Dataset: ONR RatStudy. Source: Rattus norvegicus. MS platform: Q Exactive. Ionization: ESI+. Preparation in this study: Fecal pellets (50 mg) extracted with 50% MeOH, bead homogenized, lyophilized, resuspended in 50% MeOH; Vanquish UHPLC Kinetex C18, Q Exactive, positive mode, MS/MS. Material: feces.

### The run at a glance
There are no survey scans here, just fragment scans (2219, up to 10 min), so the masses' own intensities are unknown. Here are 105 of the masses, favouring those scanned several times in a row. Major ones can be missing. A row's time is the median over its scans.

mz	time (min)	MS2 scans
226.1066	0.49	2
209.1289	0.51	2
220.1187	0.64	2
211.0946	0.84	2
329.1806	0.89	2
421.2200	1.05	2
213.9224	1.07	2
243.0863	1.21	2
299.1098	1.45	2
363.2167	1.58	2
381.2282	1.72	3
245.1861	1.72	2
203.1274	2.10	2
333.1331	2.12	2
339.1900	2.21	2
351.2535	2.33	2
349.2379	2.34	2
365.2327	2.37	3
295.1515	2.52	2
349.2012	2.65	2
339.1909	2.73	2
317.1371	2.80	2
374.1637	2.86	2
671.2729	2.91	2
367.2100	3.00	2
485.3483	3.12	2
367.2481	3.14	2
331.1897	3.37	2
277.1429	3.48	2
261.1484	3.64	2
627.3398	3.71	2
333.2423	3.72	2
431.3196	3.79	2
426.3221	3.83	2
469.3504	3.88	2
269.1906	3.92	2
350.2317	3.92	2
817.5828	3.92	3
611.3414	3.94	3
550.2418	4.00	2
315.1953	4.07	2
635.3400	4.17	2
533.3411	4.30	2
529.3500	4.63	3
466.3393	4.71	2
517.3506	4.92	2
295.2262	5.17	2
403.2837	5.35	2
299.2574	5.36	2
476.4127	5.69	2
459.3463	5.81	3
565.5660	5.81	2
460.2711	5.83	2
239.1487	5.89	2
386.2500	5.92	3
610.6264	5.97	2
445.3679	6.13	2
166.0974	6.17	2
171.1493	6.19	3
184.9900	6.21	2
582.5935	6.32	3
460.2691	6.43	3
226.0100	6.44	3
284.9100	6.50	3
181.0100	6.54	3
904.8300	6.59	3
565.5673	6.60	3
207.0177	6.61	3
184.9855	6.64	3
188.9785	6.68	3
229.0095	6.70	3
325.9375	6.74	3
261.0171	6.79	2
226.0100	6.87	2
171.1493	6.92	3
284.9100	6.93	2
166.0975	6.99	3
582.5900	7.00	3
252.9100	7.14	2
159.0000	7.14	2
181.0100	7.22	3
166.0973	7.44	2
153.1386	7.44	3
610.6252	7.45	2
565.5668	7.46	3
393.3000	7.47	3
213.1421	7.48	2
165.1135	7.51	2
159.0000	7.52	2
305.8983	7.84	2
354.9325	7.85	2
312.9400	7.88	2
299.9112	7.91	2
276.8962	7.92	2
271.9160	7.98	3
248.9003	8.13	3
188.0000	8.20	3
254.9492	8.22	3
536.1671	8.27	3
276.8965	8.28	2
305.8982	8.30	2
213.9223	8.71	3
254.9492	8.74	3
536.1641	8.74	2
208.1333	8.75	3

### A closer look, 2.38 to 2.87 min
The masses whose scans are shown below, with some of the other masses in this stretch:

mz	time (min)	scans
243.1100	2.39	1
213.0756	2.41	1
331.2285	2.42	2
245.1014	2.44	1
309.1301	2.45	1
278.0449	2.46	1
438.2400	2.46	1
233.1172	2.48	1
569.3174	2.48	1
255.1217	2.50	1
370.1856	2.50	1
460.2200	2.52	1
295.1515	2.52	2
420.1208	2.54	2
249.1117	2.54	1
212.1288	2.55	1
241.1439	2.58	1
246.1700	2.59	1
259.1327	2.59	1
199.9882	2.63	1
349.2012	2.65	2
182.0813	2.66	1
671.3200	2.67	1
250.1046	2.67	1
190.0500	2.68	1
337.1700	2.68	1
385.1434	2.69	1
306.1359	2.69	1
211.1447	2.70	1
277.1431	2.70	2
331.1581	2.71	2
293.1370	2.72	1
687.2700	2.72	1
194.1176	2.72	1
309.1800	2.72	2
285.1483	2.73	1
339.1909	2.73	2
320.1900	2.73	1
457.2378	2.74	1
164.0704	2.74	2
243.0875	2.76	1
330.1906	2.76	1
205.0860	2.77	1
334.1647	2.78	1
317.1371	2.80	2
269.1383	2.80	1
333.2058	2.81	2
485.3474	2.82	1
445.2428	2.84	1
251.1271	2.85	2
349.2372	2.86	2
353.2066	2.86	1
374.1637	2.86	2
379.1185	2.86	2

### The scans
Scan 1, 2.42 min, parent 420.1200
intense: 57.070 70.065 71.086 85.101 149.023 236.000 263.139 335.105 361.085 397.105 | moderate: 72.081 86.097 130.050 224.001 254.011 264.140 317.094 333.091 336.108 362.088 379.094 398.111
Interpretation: By mass alone: 130.050 C5H8NO3+, 86.097 C5H12N+, 85.101 C6H13+, 72.081 C4H10N+, 71.086 C5H11+, 70.065 C4H8N+, 57.070 C4H9+. Possible markers: 86.097 (leucine or isoleucine immonium), 70.065 (proline immonium). No confident formula. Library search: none.

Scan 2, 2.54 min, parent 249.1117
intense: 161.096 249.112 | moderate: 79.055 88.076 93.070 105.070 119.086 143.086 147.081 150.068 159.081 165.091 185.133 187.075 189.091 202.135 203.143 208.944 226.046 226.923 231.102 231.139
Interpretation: Ion C14H17O4+, likely [M+H]+ of C14H16O4; structure open. Estimated probability 0.70.
Fragment ions: m/z 79.055 C6H7+ | m/z 93.070 C7H9+ | m/z 105.070 C8H9+ | m/z 119.086 C9H11+ | m/z 143.086 C11H11+ | m/z 147.081 C10H11O+ | m/z 150.068 C9H10O2+• | m/z 159.081 C11H11O+ (C3H6O3 lost) | m/z 161.096 C11H13O+ (C3H4O3 lost) | m/z 165.091 C10H13O2+ (C4H4O2 lost) | m/z 187.075 C12H11O2+ (C2H6O2 lost) | m/z 189.091 C12H13O2+ (C2H4O2 lost) | m/z 231.102 C14H15O3+ (H2O lost) | m/z 249.112 C14H17O4+ precursor

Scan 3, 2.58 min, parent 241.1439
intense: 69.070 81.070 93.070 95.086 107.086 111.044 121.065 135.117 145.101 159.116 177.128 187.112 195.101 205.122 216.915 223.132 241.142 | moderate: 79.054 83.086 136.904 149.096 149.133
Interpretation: Ion C13H21O4+, likely [M+H]+ of C13H20O4; structure open. Estimated probability 0.76.
Fragment ions: m/z 69.070 C5H9+ | m/z 79.054 C6H7+ | m/z 81.070 C6H9+ | m/z 83.086 C6H11+ | m/z 93.070 C7H9+ | m/z 95.086 C7H11+ | m/z 107.086 C8H11+ | m/z 111.044 C6H7O2+ | m/z 121.065 C8H9O+ | m/z 135.117 C10H15+ | m/z 145.101 C11H13+ | m/z 149.096 C10H13O+ (C3H8O3 lost) | m/z 149.133 C11H17+ (C2H4O4 lost) | m/z 159.116 C12H15+ | m/z 177.128 C12H17O+ (CH2O2 + H2O lost) | m/z 187.112 C13H15O+ (3 H2O lost) | m/z 195.101 C11H15O3+ (C2H6O lost) | m/z 205.122 C13H17O2+ (2 H2O lost) | m/z 223.132 C13H19O3+ (H2O lost) | m/z 241.142 C13H21O4+ precursor

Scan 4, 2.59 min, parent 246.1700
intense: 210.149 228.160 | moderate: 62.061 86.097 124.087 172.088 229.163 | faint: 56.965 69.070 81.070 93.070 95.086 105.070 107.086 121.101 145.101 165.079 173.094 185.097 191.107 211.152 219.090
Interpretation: The ion is C12H24NO4+. Estimated probability 1.00.
Fragment ions: m/z 62.061 C2H8NO+ | m/z 69.070 C5H9+ | m/z 81.070 C6H9+ | m/z 86.097 C5H12N+ | m/z 93.070 C7H9+ | m/z 95.086 C7H11+ | m/z 107.086 C8H11+ | m/z 145.101 C11H13+ | m/z 210.149 C12H20NO2+ (2 H2O lost) | m/z 228.160 C12H22NO3+ (H2O lost)

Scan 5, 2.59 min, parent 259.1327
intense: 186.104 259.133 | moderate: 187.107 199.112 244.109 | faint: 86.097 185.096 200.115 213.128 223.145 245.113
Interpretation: The ion is C16H19O3+. Estimated probability 0.99.
Fragment ions: m/z 186.104 C13H14O+• | m/z 199.112 C14H15O+ (C2H4O2 lost) | m/z 244.109 C15H16O3+• | m/z 259.133 C16H19O3+ precursor

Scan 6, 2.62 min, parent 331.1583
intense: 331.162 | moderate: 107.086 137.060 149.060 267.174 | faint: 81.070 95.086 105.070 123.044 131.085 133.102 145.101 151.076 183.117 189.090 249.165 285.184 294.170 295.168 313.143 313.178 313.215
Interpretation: By mass alone: 145.101 C11H13+, 133.102 C10H13+, 131.085 C10H11+, 107.086 C8H11+, 105.070 C8H9+, 95.086 C7H11+, 81.070 C6H9+. Ranked ion formulas (unconfirmed): C19H24ClN2O+, score 0.10. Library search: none.

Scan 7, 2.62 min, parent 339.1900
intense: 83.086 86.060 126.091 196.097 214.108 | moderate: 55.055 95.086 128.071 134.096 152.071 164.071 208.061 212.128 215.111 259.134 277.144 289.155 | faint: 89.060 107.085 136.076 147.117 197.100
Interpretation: Tentative composition C17H27N2O5+. This ion alone may not settle the call. Estimated probability 0.66.
Fragment ions: m/z 55.055 C4H7+ | m/z 83.086 C6H11+ | m/z 86.060 C4H8NO+ | m/z 95.086 C7H11+ | m/z 107.085 C8H11+ | m/z 126.091 C7H12NO+ | m/z 128.071 C6H10NO2+ | m/z 134.096 C9H12N+ | m/z 136.076 C8H10NO+ | m/z 147.117 C11H15+ | m/z 152.071 C8H10NO2+ | m/z 164.071 C9H10NO2+ | m/z 196.097 C10H14NO3+ | m/z 208.061 C10H10NO4+ | m/z 212.128 C11H18NO3+ | m/z 214.108 C10H16NO4+ | m/z 259.134 C16H19O3+ | m/z 277.144 C16H21O4+ (CH6N2O lost) | m/z 289.155 C16H21N2O3+

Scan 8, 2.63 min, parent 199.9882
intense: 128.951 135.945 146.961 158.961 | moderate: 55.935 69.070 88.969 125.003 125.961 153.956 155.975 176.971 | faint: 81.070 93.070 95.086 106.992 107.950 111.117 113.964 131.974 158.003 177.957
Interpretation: Likely inorganic or metal-containing ion. Estimated probability 0.80.

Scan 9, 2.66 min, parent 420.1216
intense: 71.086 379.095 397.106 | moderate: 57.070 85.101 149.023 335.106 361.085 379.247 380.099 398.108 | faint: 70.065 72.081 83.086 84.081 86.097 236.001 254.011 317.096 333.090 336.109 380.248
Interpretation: By mass alone: 85.101 C6H13+, 83.086 C6H11+, 72.081 C4H10N+, 71.086 C5H11+, 70.065 C4H8N+, 57.070 C4H9+. No confident formula. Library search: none.

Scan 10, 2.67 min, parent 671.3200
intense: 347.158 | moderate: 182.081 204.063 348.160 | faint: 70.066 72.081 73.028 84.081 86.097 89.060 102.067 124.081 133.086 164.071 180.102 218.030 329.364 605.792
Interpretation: By mass alone: 89.060 C4H9O2+, 86.097 C5H12N+. No confident formula. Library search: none.

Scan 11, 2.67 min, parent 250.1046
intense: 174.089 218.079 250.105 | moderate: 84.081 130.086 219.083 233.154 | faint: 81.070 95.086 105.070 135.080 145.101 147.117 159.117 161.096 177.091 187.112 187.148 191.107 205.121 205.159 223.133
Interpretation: Tentative composition C11H17NNaO4+. Estimated probability 0.80.
Fragment ions: m/z 81.070 C6H9+ | m/z 84.081 C5H10N+ | m/z 95.086 C7H11+ | m/z 105.070 C8H9+ | m/z 130.086 C6H12NO2+ | m/z 135.080 C9H11O+ | m/z 161.096 C11H13O+ | m/z 174.089 C9H13NNaO+ (C2H4O3 lost) | m/z 177.091 C11H13O2+ | m/z 218.079 C10H13NNaO3+ (CH4O lost) | m/z 250.105 C11H17NNaO4+ precursor

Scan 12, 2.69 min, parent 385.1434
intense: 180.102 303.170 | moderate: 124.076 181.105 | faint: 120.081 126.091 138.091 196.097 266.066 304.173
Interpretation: Ranked ion formulas (unconfirmed): C17H25N2O6S+, score 0.18. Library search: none.

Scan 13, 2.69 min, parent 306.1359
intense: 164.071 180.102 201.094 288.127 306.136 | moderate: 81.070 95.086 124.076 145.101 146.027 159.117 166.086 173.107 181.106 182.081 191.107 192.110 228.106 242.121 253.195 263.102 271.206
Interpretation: Ion C13H24NO5S+, likely [M+H]+ of C13H23NO5S; structure open. Estimated probability 0.88.
Fragment ions: m/z 81.070 C6H9+ | m/z 95.086 C7H11+ | m/z 124.076 C7H10NO+ | m/z 145.101 C11H13+ | m/z 146.027 C5H8NO2S+ | m/z 159.117 C12H15+ | m/z 164.071 C9H10NO2+ | m/z 166.086 C9H12NO2+ | m/z 180.102 C10H14NO2+ | m/z 182.081 C9H12NO3+ | m/z 191.107 C12H15O2+ | m/z 201.094 C10H17O2S+ | m/z 228.106 C11H18NO2S+ (C2H6O3 lost) | m/z 242.121 C12H20NO2S+ (CH2O2 + H2O lost) | m/z 288.127 C13H22NO4S+ (H2O lost) | m/z 306.136 C13H24NO5S+ precursor

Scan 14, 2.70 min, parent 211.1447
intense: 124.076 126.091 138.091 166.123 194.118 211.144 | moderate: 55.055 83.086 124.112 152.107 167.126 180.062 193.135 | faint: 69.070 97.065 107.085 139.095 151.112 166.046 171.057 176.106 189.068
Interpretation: The ion is C11H19N2O2+. Estimated probability 0.98.
Fragment ions: m/z 55.055 C4H7+ | m/z 69.070 C5H9+ | m/z 83.086 C6H11+ | m/z 97.065 C6H9O+ | m/z 107.085 C8H11+ | m/z 124.076 C7H10NO+ (C4H9NO lost) | m/z 124.112 C8H14N+ (C3H5NO2 lost) | m/z 126.091 C7H12NO+ (C4H7NO lost) | m/z 138.091 C8H12NO+ (C3H7NO lost) | m/z 151.112 C10H15O+ (CH4N2O lost) | m/z 152.107 C9H14NO+ (C2H5NO lost) | m/z 166.123 C10H16NO+ (CH3NO lost) | m/z 176.106 C11H14NO+ (H2O + NH3 lost) | m/z 193.135 C11H17N2O+ (H2O lost) | m/z 194.118 C11H16NO2+ (NH3 lost) | m/z 211.144 C11H19N2O2+ precursor

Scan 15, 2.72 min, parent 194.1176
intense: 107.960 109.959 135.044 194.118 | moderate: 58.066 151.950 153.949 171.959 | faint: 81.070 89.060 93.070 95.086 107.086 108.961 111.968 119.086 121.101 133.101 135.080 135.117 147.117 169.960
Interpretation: Ion C11H16NO2+, likely [M+H]+ of C11H15NO2; structure open.

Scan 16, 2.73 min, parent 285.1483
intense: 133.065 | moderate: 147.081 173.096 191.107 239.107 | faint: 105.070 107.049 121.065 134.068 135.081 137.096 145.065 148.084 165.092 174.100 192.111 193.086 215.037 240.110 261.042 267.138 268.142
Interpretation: The ion is C18H21O3+. Estimated probability 1.00.
Fragment ions: m/z 107.049 C7H7O+ | m/z 121.065 C8H9O+ | m/z 133.065 C9H9O+ | m/z 145.065 C10H9O+ | m/z 147.081 C10H11O+ | m/z 173.096 C12H13O+ | m/z 191.107 C12H15O2+ (C6H6O lost) | m/z 239.107 C16H15O2+ (C2H6O lost) | m/z 267.138 C18H19O2+ (H2O lost)

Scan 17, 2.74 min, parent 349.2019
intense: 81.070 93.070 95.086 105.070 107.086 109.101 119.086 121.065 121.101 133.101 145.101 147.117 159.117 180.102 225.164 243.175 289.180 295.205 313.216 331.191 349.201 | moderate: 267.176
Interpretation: Ion C20H29O5+, likely [M+H]+ of C20H28O5; structure open. Estimated probability 0.84.
Fragment ions: m/z 81.070 C6H9+ | m/z 93.070 C7H9+ | m/z 95.086 C7H11+ | m/z 105.070 C8H9+ | m/z 107.086 C8H11+ | m/z 109.101 C8H13+ | m/z 119.086 C9H11+ | m/z 121.065 C8H9O+ | m/z 133.101 C10H13+ | m/z 145.101 C11H13+ | m/z 147.117 C11H15+ | m/z 159.117 C12H15+ | m/z 225.164 C17H21+ | m/z 243.175 C17H23O+ | m/z 267.176 C19H23O+ | m/z 289.180 C18H25O3+ (C2H4O2 lost) | m/z 331.191 C20H27O4+ (H2O lost) | m/z 349.201 C20H29O5+ precursor

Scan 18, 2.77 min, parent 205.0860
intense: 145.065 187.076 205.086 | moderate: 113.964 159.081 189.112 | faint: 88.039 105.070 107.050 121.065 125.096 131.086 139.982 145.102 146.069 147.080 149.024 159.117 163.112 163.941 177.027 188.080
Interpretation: The ion is C12H13O3+. Estimated probability 1.00.
Fragment ions: m/z 107.050 C7H7O+ (C5H6O2 lost) | m/z 121.065 C8H9O+ (C4H4O2 lost) | m/z 131.086 C10H11+ (C2H2O3 lost) | m/z 145.065 C10H9O+ (C2H4O2 lost) | m/z 147.080 C10H11O+ (C2H2O2 lost) | m/z 149.024 C8H5O3+ (C4H8 lost) | m/z 159.081 C11H11O+ (CH2O2 lost) | m/z 187.076 C12H11O2+ (H2O lost) | m/z 205.086 C12H13O3+ precursor

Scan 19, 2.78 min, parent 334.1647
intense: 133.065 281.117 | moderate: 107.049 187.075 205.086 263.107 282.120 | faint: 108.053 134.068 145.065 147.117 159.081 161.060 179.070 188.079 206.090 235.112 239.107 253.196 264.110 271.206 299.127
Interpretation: Ion C18H24NO5+, likely [M+NH4]+ of C18H20O5; structure open. Estimated probability 0.97.
Fragment ions: m/z 107.049 C7H7O+ | m/z 133.065 C9H9O+ | m/z 145.065 C10H9O+ | m/z 161.060 C10H9O2+ | m/z 187.075 C12H11O2+ | m/z 205.086 C12H13O3+ | m/z 239.107 C16H15O2+ | m/z 263.107 C18H15O2+ | m/z 281.117 C18H17O3+ (2 H2O + NH3 lost)

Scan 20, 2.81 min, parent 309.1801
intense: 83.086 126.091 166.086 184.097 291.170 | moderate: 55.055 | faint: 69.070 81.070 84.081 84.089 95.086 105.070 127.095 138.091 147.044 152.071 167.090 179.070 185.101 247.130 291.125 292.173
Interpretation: Tentative composition C16H25N2O4+. The call may need more than this one scan. Estimated probability 0.55.
Fragment ions: m/z 55.055 C4H7+ | m/z 83.086 C6H11+ | m/z 126.091 C7H12NO+ | m/z 138.091 C8H12NO+ | m/z 166.086 C9H12NO2+ | m/z 184.097 C9H14NO3+ | m/z 291.170 C16H23N2O3+ (H2O lost)

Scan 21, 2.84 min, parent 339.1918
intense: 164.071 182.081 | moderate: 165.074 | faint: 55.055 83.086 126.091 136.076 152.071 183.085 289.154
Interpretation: Tentative composition C20H28NaO3+. This ion alone may not settle the call. Much of the strong signal is not assigned to this ion.

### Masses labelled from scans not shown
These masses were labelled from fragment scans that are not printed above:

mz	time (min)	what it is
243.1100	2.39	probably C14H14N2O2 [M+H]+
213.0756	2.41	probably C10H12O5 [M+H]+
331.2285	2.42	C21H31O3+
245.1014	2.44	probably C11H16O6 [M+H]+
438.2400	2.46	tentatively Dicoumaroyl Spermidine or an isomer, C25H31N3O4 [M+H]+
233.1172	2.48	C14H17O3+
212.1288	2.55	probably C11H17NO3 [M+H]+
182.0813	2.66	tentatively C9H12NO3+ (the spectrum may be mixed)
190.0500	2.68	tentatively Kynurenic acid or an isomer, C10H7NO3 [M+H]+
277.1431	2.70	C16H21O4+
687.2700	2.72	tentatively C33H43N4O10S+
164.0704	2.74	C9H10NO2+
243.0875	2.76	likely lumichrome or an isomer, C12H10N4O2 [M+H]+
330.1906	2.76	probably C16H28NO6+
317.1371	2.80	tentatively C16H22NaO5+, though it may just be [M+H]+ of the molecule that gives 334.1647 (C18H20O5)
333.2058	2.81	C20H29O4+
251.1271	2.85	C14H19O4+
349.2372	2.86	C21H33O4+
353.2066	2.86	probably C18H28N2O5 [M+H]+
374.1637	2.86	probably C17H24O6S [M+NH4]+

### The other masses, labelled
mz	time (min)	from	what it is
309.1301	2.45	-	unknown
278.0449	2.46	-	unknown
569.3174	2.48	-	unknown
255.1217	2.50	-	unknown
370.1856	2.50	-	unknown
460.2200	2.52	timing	probably [M+Na]+ of the molecule that gives 438.2400 (tentatively Dicoumaroyl Spermidine or an isomer)
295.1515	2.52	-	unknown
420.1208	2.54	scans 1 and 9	unknown
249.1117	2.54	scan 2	probably C14H16O4 [M+H]+
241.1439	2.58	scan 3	probably C13H20O4 [M+H]+
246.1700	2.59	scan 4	C12H24NO4+
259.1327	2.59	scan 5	C16H19O3+
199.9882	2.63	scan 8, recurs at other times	probably an inorganic or metal-containing ion (perhaps background, or a peak's tail)
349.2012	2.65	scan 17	probably C20H28O5 [M+H]+
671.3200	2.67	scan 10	unknown
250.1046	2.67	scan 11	tentatively C11H17NNaO4+
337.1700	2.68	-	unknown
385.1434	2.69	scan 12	unknown
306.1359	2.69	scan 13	probably C13H23NO5S [M+H]+
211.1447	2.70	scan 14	C11H19N2O2+
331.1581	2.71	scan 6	unknown
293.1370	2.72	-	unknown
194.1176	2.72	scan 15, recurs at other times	probably C11H15NO2 [M+H]+ (perhaps background, or a peak's tail)
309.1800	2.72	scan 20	tentatively C16H25N2O4+
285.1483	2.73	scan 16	C18H21O3+
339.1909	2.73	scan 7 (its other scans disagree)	tentatively C17H27N2O5+
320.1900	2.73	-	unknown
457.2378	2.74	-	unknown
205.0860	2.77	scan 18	C12H13O3+
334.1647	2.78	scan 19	probably C18H20O5 [M+NH4]+
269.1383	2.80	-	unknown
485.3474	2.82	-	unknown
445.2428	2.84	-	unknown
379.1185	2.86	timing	probably [M+Na]+ of the molecule that gives 374.1637 (C17H24O6S)

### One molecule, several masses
- At 2.46 min, 2 masses probably come from one molecule, tentatively Dicoumaroyl Spermidine or an isomer (C25H31N3O4): 438.2400 [M+H]+ and 460.2200 [M+Na]+.
- At 2.86 min, 2 masses probably come from one molecule, C17H24O6S: 374.1637 [M+NH4]+ and 379.1185 [M+Na]+.